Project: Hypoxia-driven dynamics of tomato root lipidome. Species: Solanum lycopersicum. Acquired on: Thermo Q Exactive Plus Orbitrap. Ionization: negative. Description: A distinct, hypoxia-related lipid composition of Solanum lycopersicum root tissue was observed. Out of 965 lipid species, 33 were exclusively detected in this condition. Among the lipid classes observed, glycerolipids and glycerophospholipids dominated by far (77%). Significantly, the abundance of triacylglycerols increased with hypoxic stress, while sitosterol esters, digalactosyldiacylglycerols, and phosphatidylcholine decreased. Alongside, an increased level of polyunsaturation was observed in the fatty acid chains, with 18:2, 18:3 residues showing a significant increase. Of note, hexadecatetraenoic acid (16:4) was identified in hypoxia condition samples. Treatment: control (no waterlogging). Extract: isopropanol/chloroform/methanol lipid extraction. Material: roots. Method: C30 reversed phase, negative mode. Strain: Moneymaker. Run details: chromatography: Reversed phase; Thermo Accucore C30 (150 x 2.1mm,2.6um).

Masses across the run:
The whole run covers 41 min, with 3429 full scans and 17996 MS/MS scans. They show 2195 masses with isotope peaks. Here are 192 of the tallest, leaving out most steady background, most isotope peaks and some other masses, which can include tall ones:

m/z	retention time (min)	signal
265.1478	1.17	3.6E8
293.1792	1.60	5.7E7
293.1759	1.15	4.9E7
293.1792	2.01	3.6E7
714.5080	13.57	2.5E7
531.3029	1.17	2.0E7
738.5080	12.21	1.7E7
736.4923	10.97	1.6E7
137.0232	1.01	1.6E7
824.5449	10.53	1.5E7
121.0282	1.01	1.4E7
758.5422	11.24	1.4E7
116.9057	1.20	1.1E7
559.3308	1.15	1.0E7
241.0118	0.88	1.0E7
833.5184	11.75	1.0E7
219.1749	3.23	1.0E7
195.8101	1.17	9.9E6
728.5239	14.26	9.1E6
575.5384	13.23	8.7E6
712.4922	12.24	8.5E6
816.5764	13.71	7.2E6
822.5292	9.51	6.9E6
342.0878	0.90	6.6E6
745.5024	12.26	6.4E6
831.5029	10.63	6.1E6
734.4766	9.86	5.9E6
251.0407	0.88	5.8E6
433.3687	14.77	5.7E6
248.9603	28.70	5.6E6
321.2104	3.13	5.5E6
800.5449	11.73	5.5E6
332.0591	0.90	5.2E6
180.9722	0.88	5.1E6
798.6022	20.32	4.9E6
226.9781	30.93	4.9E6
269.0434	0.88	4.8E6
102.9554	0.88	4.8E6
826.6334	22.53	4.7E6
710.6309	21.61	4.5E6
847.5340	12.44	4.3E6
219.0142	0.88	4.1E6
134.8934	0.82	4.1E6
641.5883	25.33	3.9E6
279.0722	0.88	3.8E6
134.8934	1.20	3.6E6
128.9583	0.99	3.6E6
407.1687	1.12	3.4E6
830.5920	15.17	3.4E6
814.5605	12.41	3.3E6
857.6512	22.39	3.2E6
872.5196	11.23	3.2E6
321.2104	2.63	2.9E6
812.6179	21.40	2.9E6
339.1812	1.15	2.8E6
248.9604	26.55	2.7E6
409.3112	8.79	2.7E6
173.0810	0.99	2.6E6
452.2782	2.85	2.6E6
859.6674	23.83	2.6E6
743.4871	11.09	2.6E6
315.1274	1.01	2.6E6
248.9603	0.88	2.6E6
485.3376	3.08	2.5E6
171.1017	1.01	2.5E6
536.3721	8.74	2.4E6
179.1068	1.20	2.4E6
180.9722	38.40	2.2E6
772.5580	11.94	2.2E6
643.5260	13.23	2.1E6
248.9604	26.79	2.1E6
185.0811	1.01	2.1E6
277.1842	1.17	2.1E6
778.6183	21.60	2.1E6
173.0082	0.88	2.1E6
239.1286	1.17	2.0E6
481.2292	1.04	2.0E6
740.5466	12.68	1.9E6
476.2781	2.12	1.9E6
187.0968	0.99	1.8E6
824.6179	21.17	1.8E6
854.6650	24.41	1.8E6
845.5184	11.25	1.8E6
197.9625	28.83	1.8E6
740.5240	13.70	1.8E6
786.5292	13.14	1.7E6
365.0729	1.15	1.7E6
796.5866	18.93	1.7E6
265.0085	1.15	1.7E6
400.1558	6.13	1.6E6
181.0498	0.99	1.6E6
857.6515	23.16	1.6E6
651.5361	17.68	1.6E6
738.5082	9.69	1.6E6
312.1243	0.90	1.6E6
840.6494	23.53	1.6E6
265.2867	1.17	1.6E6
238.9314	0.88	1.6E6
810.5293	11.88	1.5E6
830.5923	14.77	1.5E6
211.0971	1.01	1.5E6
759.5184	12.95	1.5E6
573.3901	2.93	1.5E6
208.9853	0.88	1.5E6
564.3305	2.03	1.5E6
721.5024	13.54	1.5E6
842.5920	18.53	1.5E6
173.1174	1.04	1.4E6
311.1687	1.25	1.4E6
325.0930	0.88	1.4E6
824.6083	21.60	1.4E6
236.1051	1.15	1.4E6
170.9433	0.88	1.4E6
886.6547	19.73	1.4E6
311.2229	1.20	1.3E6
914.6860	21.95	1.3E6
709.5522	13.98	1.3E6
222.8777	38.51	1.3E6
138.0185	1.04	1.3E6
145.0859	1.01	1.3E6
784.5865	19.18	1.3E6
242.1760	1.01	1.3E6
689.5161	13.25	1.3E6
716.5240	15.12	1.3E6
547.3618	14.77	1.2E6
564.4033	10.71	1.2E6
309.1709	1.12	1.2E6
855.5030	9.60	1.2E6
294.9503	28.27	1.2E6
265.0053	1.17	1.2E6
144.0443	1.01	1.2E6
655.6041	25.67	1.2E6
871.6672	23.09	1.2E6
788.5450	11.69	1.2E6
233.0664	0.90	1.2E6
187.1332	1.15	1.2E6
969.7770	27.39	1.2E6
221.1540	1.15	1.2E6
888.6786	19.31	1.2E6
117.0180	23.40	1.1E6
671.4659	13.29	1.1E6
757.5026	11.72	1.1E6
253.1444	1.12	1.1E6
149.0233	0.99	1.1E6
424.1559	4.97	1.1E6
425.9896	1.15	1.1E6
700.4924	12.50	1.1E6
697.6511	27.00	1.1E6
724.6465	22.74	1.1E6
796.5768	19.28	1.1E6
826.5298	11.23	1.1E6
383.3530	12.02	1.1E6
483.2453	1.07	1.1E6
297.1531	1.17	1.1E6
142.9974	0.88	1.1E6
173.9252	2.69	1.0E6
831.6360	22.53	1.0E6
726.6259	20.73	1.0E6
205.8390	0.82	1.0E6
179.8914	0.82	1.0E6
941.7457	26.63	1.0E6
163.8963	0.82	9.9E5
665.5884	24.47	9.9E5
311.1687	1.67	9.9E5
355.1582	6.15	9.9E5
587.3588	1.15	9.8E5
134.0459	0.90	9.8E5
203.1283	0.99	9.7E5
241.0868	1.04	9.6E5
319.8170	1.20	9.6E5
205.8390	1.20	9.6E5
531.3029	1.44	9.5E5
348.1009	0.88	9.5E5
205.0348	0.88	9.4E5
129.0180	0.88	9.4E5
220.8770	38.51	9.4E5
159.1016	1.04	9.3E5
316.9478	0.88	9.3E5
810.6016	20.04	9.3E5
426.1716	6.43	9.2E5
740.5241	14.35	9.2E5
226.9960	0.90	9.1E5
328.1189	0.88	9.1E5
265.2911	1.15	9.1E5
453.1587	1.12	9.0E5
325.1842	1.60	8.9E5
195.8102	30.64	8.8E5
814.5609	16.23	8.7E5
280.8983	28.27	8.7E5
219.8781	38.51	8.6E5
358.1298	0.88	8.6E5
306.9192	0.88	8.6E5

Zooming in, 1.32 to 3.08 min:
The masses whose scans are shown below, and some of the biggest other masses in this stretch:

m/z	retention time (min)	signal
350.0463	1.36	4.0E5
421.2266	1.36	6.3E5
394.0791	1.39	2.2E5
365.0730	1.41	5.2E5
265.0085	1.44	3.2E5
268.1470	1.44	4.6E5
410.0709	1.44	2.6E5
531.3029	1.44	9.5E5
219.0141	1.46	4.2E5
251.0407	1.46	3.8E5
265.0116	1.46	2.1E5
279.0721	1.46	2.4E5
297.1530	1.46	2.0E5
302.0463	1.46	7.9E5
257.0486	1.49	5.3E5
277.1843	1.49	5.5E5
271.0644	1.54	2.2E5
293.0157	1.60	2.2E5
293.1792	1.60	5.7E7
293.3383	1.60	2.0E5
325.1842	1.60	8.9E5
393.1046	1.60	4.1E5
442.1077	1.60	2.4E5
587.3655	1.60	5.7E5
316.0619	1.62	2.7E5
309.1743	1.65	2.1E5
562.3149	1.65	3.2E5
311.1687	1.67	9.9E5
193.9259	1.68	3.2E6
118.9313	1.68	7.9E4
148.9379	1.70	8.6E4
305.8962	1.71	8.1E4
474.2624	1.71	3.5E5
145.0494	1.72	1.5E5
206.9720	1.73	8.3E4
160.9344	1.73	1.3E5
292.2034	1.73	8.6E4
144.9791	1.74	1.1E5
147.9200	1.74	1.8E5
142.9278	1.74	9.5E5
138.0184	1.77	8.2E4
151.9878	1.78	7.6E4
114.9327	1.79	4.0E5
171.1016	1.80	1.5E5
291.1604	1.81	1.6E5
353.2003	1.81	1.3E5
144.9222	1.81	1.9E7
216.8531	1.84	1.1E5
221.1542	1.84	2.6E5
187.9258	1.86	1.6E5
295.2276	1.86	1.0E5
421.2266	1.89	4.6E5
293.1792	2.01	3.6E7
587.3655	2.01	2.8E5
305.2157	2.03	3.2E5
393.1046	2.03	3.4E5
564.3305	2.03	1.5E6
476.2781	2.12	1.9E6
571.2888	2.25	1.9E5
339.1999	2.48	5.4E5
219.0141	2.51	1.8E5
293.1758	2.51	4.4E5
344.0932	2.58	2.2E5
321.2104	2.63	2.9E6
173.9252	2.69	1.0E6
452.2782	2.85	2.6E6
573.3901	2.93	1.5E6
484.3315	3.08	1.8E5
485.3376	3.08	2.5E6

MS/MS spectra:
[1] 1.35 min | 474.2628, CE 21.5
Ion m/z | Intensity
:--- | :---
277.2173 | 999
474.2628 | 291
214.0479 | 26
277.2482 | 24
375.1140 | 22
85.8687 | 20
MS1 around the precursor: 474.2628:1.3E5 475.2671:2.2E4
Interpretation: lysophosphatidylethanolamine; LPE 18:3; C23H42NO7P; [M-H]-. The chain is known only by its carbons and double bonds.
Peak formulas, by exact mass:
- 474.2628 precursor
- 277.2173 C18H29O2-

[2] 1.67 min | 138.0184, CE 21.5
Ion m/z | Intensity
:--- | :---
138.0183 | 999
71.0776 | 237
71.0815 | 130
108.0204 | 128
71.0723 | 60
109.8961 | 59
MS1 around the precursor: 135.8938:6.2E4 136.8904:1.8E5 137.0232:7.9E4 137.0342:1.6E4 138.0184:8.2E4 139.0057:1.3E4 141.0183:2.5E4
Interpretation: Likely inorganic or metal-containing ion. A better scan would help confirm this. Confidence 0.78.

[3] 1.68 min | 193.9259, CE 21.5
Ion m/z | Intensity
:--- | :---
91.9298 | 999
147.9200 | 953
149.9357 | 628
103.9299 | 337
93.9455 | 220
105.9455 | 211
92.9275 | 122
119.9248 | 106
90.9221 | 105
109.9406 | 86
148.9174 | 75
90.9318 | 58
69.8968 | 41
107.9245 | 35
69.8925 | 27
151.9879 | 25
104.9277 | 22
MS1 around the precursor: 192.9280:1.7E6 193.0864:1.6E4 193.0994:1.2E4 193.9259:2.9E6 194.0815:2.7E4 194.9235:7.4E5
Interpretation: Likely inorganic or metal-containing ion. Confidence 0.80.

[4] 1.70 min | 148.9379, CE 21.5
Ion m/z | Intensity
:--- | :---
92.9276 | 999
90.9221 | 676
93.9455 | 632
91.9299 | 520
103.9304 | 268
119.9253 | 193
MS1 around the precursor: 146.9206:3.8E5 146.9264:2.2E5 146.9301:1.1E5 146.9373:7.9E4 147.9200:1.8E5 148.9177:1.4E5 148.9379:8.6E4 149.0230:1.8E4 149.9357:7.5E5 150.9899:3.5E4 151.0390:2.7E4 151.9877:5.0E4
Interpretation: Likely inorganic or metal-containing ion. Confidence 0.80. The spectrum may be mixed.

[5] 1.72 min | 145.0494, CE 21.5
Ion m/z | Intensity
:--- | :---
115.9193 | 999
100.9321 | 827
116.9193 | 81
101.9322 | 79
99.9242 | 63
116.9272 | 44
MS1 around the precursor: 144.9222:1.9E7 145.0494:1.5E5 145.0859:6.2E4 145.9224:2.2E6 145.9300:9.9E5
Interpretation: Likely inorganic or metal-containing ion. Confidence 0.80. The spectrum may be mixed.

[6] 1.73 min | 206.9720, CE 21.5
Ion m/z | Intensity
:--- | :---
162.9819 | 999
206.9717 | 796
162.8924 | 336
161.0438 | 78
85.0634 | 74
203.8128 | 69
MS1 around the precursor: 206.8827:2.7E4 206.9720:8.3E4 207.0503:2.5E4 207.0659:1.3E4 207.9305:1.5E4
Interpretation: Likely inorganic or metal-containing ion. Confidence 0.80.

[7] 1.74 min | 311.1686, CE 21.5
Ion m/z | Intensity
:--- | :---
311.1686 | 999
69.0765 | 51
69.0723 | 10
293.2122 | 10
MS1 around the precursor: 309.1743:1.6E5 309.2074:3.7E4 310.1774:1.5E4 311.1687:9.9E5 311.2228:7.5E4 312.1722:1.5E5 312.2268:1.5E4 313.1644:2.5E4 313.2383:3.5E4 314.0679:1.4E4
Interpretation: Best ion formula, uncertain: C17H27O3S-. A better scan would help confirm this.

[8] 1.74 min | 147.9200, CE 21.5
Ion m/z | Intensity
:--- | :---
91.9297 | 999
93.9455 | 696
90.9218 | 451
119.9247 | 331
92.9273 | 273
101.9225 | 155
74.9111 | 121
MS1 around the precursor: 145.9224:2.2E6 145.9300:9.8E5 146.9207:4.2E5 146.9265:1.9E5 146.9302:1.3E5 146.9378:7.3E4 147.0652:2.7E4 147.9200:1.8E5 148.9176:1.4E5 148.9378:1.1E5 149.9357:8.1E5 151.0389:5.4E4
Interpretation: Likely inorganic or metal-containing ion. Confidence 0.80.

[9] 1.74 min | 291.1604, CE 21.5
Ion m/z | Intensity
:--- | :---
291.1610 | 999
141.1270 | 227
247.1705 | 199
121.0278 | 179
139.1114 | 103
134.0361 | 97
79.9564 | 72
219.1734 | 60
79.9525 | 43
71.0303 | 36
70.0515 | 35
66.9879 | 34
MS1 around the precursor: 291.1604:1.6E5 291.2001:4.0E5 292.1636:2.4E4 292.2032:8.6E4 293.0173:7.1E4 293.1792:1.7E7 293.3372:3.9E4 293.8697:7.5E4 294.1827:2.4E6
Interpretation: Best ion formula, uncertain: C17H23O4-. A better scan would help confirm this. The spectrum may be mixed.

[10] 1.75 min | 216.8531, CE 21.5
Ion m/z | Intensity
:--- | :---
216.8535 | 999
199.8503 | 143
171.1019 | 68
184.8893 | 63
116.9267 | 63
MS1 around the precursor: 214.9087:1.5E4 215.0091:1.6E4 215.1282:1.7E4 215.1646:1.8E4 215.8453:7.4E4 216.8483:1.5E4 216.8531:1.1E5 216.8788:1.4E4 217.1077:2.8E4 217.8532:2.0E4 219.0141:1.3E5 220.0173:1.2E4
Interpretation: Likely inorganic or metal-containing ion. Confidence 0.65.

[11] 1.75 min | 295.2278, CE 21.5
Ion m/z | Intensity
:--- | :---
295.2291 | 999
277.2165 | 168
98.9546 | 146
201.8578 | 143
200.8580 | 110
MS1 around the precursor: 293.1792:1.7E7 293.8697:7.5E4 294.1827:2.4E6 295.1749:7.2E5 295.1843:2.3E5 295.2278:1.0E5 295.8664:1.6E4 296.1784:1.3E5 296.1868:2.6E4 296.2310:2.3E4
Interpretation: Tentatively the lipid FA 18:2;O (C18H32O3, [M-H]-). The spectrum may be mixed.

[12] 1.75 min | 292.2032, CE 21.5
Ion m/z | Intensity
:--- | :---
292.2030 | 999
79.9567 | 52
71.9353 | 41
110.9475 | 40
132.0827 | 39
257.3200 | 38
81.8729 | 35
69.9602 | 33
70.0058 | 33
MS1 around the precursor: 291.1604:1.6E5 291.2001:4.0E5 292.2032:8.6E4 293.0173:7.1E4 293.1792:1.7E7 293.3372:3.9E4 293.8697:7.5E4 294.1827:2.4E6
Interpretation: Best ion formula, uncertain: C15H31O3S-. The selected precursor is its M+1 isotope peak.

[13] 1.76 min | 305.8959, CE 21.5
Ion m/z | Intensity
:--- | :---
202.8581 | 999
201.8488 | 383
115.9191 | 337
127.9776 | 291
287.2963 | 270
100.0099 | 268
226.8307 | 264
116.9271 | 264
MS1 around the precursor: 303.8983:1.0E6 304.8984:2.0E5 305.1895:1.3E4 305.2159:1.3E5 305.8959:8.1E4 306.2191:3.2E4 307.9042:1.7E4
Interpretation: Likely inorganic or metal-containing ion. Confidence 0.65. The spectrum may be mixed.

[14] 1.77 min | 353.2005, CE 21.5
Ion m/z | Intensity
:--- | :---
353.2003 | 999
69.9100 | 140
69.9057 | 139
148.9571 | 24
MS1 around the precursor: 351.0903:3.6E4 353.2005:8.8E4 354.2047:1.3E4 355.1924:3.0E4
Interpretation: The ion is C16H33O6S-. Another ion of the same compound would help confirm this.

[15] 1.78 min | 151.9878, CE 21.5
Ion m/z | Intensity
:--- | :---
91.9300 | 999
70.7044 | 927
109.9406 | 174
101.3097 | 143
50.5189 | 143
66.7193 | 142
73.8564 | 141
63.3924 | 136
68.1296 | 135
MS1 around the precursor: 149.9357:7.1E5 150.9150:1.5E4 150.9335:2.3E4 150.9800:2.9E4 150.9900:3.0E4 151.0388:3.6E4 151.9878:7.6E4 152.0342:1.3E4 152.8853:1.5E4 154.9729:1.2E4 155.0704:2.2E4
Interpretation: Likely inorganic or metal-containing ion. A better scan would help confirm this. Confidence 0.78.

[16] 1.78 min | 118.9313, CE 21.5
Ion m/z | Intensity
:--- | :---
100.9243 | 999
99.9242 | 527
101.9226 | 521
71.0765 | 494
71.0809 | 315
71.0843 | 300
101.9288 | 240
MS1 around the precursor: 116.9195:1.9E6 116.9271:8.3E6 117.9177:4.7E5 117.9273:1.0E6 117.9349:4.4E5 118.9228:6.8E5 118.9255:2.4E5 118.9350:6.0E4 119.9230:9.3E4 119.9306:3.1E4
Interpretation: Likely inorganic or metal-containing ion. Confidence 0.80. The spectrum may be mixed.

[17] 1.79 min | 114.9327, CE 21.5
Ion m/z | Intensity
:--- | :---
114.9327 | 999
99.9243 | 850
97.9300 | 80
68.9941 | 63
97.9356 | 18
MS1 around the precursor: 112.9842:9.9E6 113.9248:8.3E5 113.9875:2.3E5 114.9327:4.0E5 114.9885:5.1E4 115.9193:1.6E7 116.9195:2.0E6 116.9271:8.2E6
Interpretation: Likely inorganic or metal-containing ion. A better scan would help confirm this. Confidence 0.78.

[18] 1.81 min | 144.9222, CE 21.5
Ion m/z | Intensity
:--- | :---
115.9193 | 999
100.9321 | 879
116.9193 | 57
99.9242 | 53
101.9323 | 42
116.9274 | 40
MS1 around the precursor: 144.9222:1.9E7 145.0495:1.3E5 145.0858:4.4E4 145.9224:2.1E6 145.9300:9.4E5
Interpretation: Likely inorganic or metal-containing ion. Confidence 0.80.

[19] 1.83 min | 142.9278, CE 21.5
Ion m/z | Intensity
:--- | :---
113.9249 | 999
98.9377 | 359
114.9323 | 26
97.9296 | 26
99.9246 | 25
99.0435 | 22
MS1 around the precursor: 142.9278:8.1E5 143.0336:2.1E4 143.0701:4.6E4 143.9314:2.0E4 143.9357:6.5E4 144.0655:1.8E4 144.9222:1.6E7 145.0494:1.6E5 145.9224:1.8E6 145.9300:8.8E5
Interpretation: Likely inorganic or metal-containing ion. A better scan would help confirm this. Confidence 0.78.

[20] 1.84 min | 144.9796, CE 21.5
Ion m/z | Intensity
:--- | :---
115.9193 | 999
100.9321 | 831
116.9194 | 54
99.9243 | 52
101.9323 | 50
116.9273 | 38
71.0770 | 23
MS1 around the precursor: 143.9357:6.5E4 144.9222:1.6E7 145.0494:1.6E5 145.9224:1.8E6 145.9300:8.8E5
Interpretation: Likely inorganic or metal-containing ion. Confidence 0.80. The spectrum may be mixed.

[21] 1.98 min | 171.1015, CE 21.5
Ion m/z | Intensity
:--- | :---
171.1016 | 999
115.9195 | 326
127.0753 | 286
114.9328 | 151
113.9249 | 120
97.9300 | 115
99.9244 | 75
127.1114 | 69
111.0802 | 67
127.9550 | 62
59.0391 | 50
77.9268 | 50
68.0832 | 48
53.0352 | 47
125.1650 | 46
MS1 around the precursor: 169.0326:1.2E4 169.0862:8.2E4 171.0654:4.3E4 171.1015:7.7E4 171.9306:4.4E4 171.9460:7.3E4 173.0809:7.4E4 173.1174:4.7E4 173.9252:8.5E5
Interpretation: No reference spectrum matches. No confident formula. Precursor loses CO2 to 127.1114, C2H4O2 to 111.0802.

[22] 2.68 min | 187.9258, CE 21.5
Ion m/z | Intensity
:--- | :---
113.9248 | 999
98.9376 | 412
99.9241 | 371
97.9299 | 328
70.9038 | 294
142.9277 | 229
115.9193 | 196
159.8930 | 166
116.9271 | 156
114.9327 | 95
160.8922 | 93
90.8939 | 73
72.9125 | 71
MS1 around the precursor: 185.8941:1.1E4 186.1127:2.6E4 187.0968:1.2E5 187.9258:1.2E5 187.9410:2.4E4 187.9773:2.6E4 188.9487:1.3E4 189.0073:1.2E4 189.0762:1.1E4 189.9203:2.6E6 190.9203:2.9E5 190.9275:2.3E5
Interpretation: Likely inorganic or metal-containing ion. Confidence 0.80.

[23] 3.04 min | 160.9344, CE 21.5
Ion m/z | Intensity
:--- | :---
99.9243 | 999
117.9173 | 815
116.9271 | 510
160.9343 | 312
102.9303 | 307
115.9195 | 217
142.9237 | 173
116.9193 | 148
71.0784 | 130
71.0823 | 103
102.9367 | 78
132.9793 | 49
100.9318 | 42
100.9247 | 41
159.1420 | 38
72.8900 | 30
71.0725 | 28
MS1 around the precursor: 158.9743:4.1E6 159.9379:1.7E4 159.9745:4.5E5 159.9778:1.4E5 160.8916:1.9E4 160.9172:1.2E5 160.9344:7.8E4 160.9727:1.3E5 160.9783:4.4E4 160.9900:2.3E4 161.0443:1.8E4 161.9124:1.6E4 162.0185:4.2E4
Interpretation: Likely inorganic or metal-containing ion. Confidence 0.80. The spectrum may be mixed.

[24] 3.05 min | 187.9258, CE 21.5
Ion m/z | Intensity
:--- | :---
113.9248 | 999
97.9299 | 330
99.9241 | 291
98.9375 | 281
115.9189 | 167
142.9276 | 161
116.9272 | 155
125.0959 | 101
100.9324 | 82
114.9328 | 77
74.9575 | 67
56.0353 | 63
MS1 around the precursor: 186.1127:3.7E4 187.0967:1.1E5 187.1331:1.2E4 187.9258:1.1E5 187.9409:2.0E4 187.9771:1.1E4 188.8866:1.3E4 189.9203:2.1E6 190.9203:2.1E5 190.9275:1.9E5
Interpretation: Likely inorganic or metal-containing ion. Confidence 0.80.

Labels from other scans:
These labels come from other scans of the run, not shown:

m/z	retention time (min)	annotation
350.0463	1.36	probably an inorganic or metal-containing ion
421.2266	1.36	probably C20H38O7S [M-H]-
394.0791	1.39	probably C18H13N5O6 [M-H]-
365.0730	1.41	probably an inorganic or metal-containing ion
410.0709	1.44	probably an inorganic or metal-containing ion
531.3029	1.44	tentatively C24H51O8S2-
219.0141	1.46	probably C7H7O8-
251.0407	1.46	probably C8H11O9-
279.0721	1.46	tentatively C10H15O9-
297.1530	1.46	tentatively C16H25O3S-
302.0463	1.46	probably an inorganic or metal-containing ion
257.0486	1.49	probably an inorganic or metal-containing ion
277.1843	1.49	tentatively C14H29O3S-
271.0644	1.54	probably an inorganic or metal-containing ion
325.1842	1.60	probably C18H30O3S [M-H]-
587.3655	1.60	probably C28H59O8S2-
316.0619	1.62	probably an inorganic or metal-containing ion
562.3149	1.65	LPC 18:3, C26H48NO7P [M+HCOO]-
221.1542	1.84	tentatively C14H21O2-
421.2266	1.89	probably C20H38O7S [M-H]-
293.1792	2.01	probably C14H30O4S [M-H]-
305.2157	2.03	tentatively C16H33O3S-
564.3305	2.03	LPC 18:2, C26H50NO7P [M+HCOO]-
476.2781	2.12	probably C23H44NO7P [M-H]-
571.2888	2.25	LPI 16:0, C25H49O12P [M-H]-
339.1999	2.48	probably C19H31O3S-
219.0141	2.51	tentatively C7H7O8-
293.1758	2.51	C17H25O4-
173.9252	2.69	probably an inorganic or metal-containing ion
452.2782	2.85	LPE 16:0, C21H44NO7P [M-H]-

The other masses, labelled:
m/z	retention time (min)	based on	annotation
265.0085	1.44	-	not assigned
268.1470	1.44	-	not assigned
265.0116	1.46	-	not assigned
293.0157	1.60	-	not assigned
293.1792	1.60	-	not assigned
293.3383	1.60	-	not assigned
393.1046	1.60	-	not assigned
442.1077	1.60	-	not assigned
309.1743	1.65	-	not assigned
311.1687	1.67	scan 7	tentatively C17H27O3S-
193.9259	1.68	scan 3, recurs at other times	probably an inorganic or metal-containing ion (perhaps background, or a peak's tail)
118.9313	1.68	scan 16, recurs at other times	probably an inorganic or metal-containing ion (perhaps background, or a peak's tail)
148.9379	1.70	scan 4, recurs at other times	probably an inorganic or metal-containing ion (perhaps background, or a peak's tail)
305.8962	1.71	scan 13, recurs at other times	probably an inorganic or metal-containing ion (perhaps background, or a peak's tail)
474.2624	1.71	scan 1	LPE 18:3, C23H42NO7P [M-H]-
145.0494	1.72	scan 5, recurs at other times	probably an inorganic or metal-containing ion (perhaps background, or a peak's tail)
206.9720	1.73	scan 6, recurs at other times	probably an inorganic or metal-containing ion (perhaps background, or a peak's tail)
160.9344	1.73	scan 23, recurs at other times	probably an inorganic or metal-containing ion (perhaps background, or a peak's tail)
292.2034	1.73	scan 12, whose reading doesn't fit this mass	not assigned
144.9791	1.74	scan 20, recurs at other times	probably an inorganic or metal-containing ion (perhaps background, or a peak's tail)
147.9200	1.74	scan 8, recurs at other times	probably an inorganic or metal-containing ion (perhaps background, or a peak's tail)
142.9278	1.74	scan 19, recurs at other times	probably an inorganic or metal-containing ion (perhaps background, or a peak's tail)
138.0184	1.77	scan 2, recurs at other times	probably an inorganic or metal-containing ion (perhaps background, or a peak's tail)
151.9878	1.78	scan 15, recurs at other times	probably an inorganic or metal-containing ion (perhaps background, or a peak's tail)
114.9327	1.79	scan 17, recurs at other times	probably an inorganic or metal-containing ion (perhaps background, or a peak's tail)
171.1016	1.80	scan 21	not assigned
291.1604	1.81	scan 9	tentatively C17H23O4- (the spectrum may be mixed)
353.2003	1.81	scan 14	probably C16H33O6S-
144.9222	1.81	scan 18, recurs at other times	probably an inorganic or metal-containing ion (perhaps background, or a peak's tail)
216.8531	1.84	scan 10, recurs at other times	probably an inorganic or metal-containing ion (perhaps background, or a peak's tail)
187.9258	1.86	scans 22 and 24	probably an inorganic or metal-containing ion
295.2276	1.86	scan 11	tentatively FA 18:2;O, C18H32O3 [M-H]- (the spectrum may be mixed)
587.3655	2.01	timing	probably [2M-H]- of the molecule that gives 293.1792 (C14H30O4S)
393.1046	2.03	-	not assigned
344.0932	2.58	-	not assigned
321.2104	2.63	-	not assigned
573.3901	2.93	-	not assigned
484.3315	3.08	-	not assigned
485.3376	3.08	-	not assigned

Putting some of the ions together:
- At 2.01 min, 2 masses probably come from one molecule, C14H30O4S: 293.1792 [M-H]- and 587.3655 [2M-H]-.